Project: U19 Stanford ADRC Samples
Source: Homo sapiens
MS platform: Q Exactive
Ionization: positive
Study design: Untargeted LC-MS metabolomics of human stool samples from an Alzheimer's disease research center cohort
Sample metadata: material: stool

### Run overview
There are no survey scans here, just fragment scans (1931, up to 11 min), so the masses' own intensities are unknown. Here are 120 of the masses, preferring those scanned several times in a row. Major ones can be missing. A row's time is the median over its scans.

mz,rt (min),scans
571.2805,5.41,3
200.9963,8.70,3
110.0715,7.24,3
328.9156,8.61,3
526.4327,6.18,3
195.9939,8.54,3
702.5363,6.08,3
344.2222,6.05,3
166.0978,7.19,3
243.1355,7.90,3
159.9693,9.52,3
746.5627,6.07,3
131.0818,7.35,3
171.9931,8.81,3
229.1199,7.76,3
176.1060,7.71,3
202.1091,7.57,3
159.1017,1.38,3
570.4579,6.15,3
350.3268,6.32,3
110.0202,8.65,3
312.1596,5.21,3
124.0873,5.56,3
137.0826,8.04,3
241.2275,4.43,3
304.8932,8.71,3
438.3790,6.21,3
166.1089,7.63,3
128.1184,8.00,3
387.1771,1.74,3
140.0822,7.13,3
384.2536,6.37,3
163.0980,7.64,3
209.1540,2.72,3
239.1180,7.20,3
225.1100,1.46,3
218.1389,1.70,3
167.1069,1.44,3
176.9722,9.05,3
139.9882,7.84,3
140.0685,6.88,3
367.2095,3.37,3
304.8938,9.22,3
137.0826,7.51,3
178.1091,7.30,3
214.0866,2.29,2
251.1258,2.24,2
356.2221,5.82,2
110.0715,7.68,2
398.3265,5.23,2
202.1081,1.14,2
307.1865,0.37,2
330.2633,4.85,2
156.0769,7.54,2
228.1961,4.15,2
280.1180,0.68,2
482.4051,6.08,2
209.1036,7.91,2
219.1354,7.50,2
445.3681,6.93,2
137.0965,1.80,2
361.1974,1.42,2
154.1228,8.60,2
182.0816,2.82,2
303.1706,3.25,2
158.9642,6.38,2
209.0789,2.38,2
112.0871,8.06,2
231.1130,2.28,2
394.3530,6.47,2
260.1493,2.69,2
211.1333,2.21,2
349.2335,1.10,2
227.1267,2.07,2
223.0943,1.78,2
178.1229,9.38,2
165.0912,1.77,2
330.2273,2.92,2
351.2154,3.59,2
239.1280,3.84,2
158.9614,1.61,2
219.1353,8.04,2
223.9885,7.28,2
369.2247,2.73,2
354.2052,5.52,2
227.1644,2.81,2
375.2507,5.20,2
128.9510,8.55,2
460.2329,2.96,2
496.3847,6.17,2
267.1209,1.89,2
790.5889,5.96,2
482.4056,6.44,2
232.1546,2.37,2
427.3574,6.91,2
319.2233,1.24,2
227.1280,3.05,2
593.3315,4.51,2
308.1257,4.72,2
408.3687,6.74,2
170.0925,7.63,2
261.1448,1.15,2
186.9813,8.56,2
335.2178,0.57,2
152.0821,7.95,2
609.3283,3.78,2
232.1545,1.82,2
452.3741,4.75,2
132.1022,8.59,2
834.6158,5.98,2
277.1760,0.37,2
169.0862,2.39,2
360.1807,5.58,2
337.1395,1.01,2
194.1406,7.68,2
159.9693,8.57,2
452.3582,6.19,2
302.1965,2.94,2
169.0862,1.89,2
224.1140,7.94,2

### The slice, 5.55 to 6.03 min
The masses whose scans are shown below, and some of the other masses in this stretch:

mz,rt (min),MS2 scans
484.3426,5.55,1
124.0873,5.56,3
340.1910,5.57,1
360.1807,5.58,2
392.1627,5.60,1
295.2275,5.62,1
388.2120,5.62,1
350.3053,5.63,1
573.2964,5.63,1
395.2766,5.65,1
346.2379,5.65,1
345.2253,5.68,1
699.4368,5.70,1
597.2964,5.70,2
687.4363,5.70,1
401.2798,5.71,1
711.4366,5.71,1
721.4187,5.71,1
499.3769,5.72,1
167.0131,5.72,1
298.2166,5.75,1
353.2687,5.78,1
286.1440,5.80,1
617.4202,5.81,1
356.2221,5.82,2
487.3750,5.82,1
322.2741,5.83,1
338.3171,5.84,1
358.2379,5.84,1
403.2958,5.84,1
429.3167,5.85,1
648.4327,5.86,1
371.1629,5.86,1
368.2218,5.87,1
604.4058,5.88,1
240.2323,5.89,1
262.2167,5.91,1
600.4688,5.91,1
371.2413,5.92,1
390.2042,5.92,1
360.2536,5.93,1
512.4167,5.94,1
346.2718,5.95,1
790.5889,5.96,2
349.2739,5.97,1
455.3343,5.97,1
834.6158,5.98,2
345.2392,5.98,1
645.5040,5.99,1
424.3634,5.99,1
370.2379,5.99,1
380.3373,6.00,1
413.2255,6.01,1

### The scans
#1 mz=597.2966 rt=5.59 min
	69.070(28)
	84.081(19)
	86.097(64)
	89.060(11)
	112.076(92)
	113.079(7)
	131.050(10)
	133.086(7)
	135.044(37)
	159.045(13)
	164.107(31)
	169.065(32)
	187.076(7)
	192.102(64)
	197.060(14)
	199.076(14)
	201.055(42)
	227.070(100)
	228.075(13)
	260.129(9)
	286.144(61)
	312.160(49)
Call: Fragment formulas: 227.070 C14H11O3+, 192.102 C11H14NO2+, 112.076 C6H10NO+. C36H41N2O6+; most likely C36H40N2O6 as [M+H]+. No structure assigned. (p = 0.98)

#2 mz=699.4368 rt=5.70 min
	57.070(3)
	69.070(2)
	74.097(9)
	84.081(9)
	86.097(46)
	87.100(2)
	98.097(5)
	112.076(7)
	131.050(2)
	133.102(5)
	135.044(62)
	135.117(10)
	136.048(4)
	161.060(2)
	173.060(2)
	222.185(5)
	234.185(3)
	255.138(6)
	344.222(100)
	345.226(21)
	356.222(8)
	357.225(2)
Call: Small ions: 135.117 C10H15+, 112.076 C6H10NO+, 86.097 C5H12N+, 84.081 C5H10N+, 74.097 C4H12N+. Often a marker: 86.097 (leucine or isoleucine immonium); isomers are possible.

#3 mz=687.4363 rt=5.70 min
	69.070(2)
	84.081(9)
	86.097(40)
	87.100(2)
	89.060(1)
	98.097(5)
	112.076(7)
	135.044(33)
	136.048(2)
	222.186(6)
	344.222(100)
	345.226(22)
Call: Possibly a dimer of the ion at 344.222. Small ions: 112.076 C6H10NO+, 98.097 C6H12N+, 86.097 C5H12N+, 84.081 C5H10N+. Often a marker: 86.097 (leucine or isoleucine immonium); isomers are possible.

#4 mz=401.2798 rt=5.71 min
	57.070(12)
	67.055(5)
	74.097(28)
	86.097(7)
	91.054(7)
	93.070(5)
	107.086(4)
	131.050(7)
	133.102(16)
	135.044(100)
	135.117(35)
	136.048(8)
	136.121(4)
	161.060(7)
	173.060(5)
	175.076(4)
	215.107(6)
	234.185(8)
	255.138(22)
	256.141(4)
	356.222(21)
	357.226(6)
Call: Losses from the precursor: C2H7N to 356.222. C24H37N2O3+; most likely C24H36N2O3 as [M+H]+. No structure assigned. (p = 0.81)

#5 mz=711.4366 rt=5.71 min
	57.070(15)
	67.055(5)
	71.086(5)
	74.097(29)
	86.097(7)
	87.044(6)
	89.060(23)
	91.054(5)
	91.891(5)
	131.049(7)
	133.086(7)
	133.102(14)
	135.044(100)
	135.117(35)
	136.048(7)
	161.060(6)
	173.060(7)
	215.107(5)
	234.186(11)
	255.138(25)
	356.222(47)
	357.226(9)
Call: Tentative composition C44H59N2O6+. This ion alone may not settle the call. (p = 0.76)

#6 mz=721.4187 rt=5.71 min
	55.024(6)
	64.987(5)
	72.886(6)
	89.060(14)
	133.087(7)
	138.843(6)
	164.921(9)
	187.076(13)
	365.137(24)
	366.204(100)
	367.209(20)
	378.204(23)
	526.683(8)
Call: Small ions: 133.087 C6H13O3+, 89.060 C4H9O2+.

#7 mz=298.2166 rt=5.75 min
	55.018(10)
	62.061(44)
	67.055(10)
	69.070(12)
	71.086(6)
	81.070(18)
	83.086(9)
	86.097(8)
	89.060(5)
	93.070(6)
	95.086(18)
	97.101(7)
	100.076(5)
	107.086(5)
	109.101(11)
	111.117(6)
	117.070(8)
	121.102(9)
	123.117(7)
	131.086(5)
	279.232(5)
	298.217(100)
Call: Tentative composition C20H28NO+. (p = 0.82)

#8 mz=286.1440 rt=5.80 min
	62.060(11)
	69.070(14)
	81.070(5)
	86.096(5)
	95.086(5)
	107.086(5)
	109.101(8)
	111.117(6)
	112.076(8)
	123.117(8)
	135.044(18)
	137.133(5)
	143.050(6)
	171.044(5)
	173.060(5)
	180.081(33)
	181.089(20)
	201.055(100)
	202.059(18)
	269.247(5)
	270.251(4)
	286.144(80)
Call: Peaks explained: 201.055 C12H9O3+, 180.081 C13H10N+, 135.044 C8H7O2+. [M+H]+ of C17H19NO3, probably Piperine, O=C(C=CC=Cc1ccc2c(c1)OCO2)N1CCCCC1. (p = 0.78).
Possible structures for C17H19NO3 [M+H]+ (probability): Piperine, O=C(C=CC=Cc1ccc2c(c1)OCO2)N1CCCCC1, p=0.78; O=C(C=CC=Cc1cccc2c1OCO2)N1CCCCC1, p=0.03; not listed, p=0.19

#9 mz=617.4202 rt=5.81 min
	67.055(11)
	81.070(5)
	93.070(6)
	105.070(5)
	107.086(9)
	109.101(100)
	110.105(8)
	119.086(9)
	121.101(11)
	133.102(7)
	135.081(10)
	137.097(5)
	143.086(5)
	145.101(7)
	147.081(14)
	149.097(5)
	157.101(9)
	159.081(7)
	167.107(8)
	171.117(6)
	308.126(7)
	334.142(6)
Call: Assigned product ions: 147.081 C10H11O+, 121.101 C9H13+, 109.101 C8H13+, 67.055 C5H7+. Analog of Fucoxanthin (CC(=O)OC1CC(C)(C)C(=C=CC(C)=CC=CC(C)=CC=CC=C(C)C=CC=C(C)C(=O)CC23OC2(C)CC(O)CC3(C)C)C(C)(O)C1); mass difference -42.0106, -C2H2O. (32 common, 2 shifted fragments) So [M+H]+ of C40H56O5. Suggests an acetyl group removed. Treat the relationship as a lead only.

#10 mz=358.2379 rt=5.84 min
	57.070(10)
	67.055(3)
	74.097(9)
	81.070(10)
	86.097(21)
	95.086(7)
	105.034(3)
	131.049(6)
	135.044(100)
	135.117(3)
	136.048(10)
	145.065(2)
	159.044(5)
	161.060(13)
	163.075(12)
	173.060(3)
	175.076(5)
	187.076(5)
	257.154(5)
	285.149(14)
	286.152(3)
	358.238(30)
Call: Assigned ions: 285.149 C18H21O3+, 135.044 C8H7O2+, 86.097 C5H12N+. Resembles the [M+H]+ spectrum of guineensine (CC(C)CNC(=O)C=CC=CCCCCCCC=Cc1ccc2c(c1)OCO2, m/z 384.2533); the precursor differs by -C2H2. 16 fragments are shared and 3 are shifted. Likely C22H31NO3, observed as [M+H]+. Likely change: C2H2 fewer. The formula is firmer than the structure.

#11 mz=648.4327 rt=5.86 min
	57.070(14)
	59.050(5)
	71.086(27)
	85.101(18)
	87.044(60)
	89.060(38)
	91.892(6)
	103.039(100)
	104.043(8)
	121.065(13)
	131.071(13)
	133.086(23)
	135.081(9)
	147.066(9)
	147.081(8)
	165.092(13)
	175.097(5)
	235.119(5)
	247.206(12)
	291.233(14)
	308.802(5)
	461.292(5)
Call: C33H62NO11+; most likely C33H58O11 as [M+NH4]+. No structure assigned. (p = 0.98). Likely class: Phenol ethers.
Possible structures for C33H58O11 [M+NH4]+ (probability): CCCCCCCCCc1ccc(OCCOCCOCCOCCOCCOCCOCCOCCOCC(=O)O)cc1 (in silico), p=0.11; CCC(C)CCC(CC)c1ccc(OCCOCCOCCOCCOCCOCCOCCOCCOCC(=O)O)cc1, p=0.05; not listed, p=0.84

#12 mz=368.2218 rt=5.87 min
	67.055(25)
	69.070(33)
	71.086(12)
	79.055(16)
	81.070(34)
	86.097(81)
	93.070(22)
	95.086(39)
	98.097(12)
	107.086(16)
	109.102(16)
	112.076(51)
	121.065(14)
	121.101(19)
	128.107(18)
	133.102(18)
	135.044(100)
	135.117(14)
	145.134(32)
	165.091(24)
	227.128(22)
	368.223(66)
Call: Assigned ions: 135.044 C8H7O2+, 112.076 C6H10NO+, 95.086 C7H11+, 86.097 C5H12N+. The ion is C23H30NO3+. (p = 0.99) Likely class: Benzodioxoles.

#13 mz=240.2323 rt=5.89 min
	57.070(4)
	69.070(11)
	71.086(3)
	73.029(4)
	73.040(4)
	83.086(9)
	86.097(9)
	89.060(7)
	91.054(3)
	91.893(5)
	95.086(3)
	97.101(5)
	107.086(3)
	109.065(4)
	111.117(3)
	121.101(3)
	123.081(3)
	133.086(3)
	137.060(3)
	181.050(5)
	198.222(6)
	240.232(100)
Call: Peaks explained: 198.222 C13H28N+, 97.101 C7H13+, 86.097 C5H12N+, 83.086 C6H11+, 69.070 C5H9+, 57.070 C4H9+. The ion is C15H30NO+. (p = 0.93).
Possible structures for C15H29NO [M+H]+ (probability): azacyclohexadecan-2-one, O=C1CCCCCCCCCCCCCCN1, p=0.33; not listed, p=0.67

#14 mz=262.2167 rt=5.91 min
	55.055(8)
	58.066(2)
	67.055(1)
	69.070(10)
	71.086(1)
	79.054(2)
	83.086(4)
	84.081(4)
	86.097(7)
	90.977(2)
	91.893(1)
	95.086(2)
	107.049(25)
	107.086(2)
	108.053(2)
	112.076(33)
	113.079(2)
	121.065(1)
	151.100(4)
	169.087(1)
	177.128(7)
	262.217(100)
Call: Assigned ions: 177.128 C12H17O+, 112.076 C6H10NO+, 107.049 C7H7O+, 86.097 C5H12N+, 69.070 C5H9+, 55.055 C4H7+. Tentatively the lipid FA 12:3 amide of piperidine (C17H27NO, [M+H]+). (p = 0.65)

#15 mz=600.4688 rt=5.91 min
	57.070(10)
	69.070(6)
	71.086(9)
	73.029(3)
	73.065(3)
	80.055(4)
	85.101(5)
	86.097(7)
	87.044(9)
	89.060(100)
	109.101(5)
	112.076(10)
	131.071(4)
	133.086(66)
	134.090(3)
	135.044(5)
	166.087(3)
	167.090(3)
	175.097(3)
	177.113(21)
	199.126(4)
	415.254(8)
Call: Assigned product ions: 133.086 C6H13O3+, 89.060 C4H9O2+. The ion is C30H66NO10+. (p = 1.00)

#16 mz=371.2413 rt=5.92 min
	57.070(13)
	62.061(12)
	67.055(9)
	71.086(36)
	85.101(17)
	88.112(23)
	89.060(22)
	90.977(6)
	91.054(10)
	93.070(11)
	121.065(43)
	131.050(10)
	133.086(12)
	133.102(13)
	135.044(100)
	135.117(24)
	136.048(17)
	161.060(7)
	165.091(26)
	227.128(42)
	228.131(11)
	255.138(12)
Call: Tentative composition C20H35O6+. Possibly formed in the source. (p = 0.84)

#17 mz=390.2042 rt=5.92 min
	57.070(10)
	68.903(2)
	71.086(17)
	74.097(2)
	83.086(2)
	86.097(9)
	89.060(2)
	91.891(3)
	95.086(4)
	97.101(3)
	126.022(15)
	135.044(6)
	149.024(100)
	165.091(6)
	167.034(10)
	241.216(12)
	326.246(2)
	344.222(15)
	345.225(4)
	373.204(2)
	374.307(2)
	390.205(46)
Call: C23H29NNaO3+; most likely C23H29NO3 as [M+Na]+. No structure assigned. (p = 0.78) Likely class: Benzodioxoles. This ion alone may not settle the call.

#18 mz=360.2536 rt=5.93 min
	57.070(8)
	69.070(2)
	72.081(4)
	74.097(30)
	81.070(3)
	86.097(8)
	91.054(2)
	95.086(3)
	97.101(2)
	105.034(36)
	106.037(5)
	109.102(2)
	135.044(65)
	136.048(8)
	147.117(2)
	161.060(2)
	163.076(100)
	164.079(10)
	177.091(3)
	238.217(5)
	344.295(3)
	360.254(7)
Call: Tentatively CC(C)CNC(=O)CCCCCCCCC=Cc1ccc2c(c1)OCO2 or a related isomer (C22H33NO3, [M+H]+). (p = 0.51).
Possible structures for C22H33NO3 [M+H]+ (probability): CC(C)CNC(=O)CCCCCCCCC=Cc1ccc2c(c1)OCO2, p=0.35; not listed, p=0.65

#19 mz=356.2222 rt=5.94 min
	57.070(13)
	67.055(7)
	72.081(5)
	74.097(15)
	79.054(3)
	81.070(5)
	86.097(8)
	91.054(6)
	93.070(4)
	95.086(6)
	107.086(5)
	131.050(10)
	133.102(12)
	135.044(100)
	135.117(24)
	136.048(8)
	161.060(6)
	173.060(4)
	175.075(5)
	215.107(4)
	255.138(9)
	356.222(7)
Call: The ion is C22H30NO3+. (p = 1.00)

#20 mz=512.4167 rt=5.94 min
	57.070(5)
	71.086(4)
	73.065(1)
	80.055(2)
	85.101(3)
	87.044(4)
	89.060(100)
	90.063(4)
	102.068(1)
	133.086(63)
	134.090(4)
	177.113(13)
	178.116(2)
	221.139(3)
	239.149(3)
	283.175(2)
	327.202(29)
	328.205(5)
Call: Fragment formulas: 133.086 C6H13O3+, 89.060 C4H9O2+. C26H58NO8+; most likely C26H54O8 as [M+NH4]+. No structure assigned. (p = 0.95)

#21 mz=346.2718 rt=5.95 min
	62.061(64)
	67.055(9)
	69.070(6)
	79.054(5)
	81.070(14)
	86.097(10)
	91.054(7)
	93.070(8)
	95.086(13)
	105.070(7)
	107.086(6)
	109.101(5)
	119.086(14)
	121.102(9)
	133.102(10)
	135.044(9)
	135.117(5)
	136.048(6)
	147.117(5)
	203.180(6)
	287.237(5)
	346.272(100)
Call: Tentatively the lipid NAE 18:2 (C20H37NO2, [M+Na]+). This ion alone may not settle the call. (p = 0.64)

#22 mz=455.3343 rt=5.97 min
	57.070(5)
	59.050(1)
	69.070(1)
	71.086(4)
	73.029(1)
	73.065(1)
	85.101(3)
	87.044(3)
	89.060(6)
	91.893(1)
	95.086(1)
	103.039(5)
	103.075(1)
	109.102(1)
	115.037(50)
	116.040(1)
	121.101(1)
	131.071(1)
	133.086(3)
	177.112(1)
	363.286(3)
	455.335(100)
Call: C24H48NaO6+; most likely C24H48O6 as [M+Na]+. No structure assigned. (p = 0.92)

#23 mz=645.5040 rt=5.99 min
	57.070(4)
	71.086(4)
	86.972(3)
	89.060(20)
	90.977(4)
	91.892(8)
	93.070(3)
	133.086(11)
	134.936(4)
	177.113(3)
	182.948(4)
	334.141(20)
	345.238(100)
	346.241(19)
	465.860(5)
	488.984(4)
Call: Small ions: 133.086 C6H13O3+, 89.060 C4H9O2+. Often a marker: 89.060 (polyethylene glycol unit); isomers are possible. Tentative formulas, best first: C35H69N2O8+, score 0.10.

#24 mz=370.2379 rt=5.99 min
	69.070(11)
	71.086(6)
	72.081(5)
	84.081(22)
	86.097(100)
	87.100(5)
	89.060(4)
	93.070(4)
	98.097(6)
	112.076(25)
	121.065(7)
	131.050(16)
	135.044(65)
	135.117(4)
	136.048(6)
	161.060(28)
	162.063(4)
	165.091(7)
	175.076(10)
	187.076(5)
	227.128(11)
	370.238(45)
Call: Fragments: 135.044 C8H7O2+, 86.097 C5H12N+. C23H32NO3+; most likely C23H31NO3 as [M+H]+. No structure assigned. (p = 0.96). Likely class: Benzodioxoles.
Possible structures for C23H31NO3 [M+H]+ (probability): O=C(C=CCCCCCCC=Cc1ccc2c(c1)OCO2)N1CCCCC1, p=0.47; not listed, p=0.53

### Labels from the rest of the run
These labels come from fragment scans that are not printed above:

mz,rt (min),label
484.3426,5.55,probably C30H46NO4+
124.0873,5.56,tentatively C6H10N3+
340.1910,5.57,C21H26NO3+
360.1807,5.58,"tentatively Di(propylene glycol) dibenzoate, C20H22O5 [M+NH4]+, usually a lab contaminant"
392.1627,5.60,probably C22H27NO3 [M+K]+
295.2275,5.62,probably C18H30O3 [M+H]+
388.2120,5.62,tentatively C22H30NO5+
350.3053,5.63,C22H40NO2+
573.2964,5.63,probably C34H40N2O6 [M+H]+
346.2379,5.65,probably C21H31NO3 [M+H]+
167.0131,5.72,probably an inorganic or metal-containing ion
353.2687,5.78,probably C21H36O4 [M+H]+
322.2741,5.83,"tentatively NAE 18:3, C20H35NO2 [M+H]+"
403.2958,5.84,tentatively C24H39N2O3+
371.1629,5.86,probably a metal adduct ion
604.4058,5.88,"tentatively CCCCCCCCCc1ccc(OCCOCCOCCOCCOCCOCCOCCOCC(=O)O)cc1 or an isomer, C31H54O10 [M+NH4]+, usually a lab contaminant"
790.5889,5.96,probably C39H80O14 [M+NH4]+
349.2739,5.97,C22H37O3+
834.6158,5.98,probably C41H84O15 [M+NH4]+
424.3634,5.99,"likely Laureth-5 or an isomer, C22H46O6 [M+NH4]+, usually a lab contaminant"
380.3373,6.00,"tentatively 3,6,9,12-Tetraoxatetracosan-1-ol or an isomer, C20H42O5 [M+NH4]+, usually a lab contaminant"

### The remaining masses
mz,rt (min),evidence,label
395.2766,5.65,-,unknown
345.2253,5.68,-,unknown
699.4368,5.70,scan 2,unknown
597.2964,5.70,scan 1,probably C36H40N2O6 [M+H]+
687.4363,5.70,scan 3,unknown
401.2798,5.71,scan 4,probably C24H36N2O3 [M+H]+
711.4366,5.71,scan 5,tentatively C44H59N2O6+
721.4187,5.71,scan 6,unknown
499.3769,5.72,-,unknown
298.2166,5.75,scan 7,tentatively C20H28NO+
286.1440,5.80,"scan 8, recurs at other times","likely Piperine, C17H19NO3 [M+H]+ (perhaps background, or a peak's tail)"
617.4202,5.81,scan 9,probably C40H56O5 [M+H]+
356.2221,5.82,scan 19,C22H30NO3+
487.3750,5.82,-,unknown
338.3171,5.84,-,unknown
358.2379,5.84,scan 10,probably C22H31NO3 [M+H]+
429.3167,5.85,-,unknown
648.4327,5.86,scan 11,probably C33H58O11 [M+NH4]+
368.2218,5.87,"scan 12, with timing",probably [M+H]+ of the molecule that gives 390.2042 (C23H29NO3)
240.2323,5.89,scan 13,C15H30NO+
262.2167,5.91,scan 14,"tentatively FA 12:3 amide of piperidine, C17H27NO [M+H]+"
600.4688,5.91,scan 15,C30H66NO10+
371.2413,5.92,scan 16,tentatively C20H35O6+
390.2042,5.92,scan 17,probably C23H29NO3 [M+Na]+
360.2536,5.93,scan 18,"tentatively CC(C)CNC(=O)CCCCCCCCC=Cc1ccc2c(c1)OCO2 or an isomer, C22H33NO3 [M+H]+"
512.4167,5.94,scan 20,probably C26H54O8 [M+NH4]+
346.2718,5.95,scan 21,"tentatively NAE 18:2, C20H37NO2 [M+Na]+"
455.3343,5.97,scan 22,probably C24H48O6 [M+Na]+
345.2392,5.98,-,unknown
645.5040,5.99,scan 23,unknown
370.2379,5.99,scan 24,probably C23H31NO3 [M+H]+
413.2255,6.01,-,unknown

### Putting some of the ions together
- At 5.92 min, 2 masses probably come from one molecule, C23H29NO3: 390.2042 [M+Na]+ and 368.2218 [M+H]+.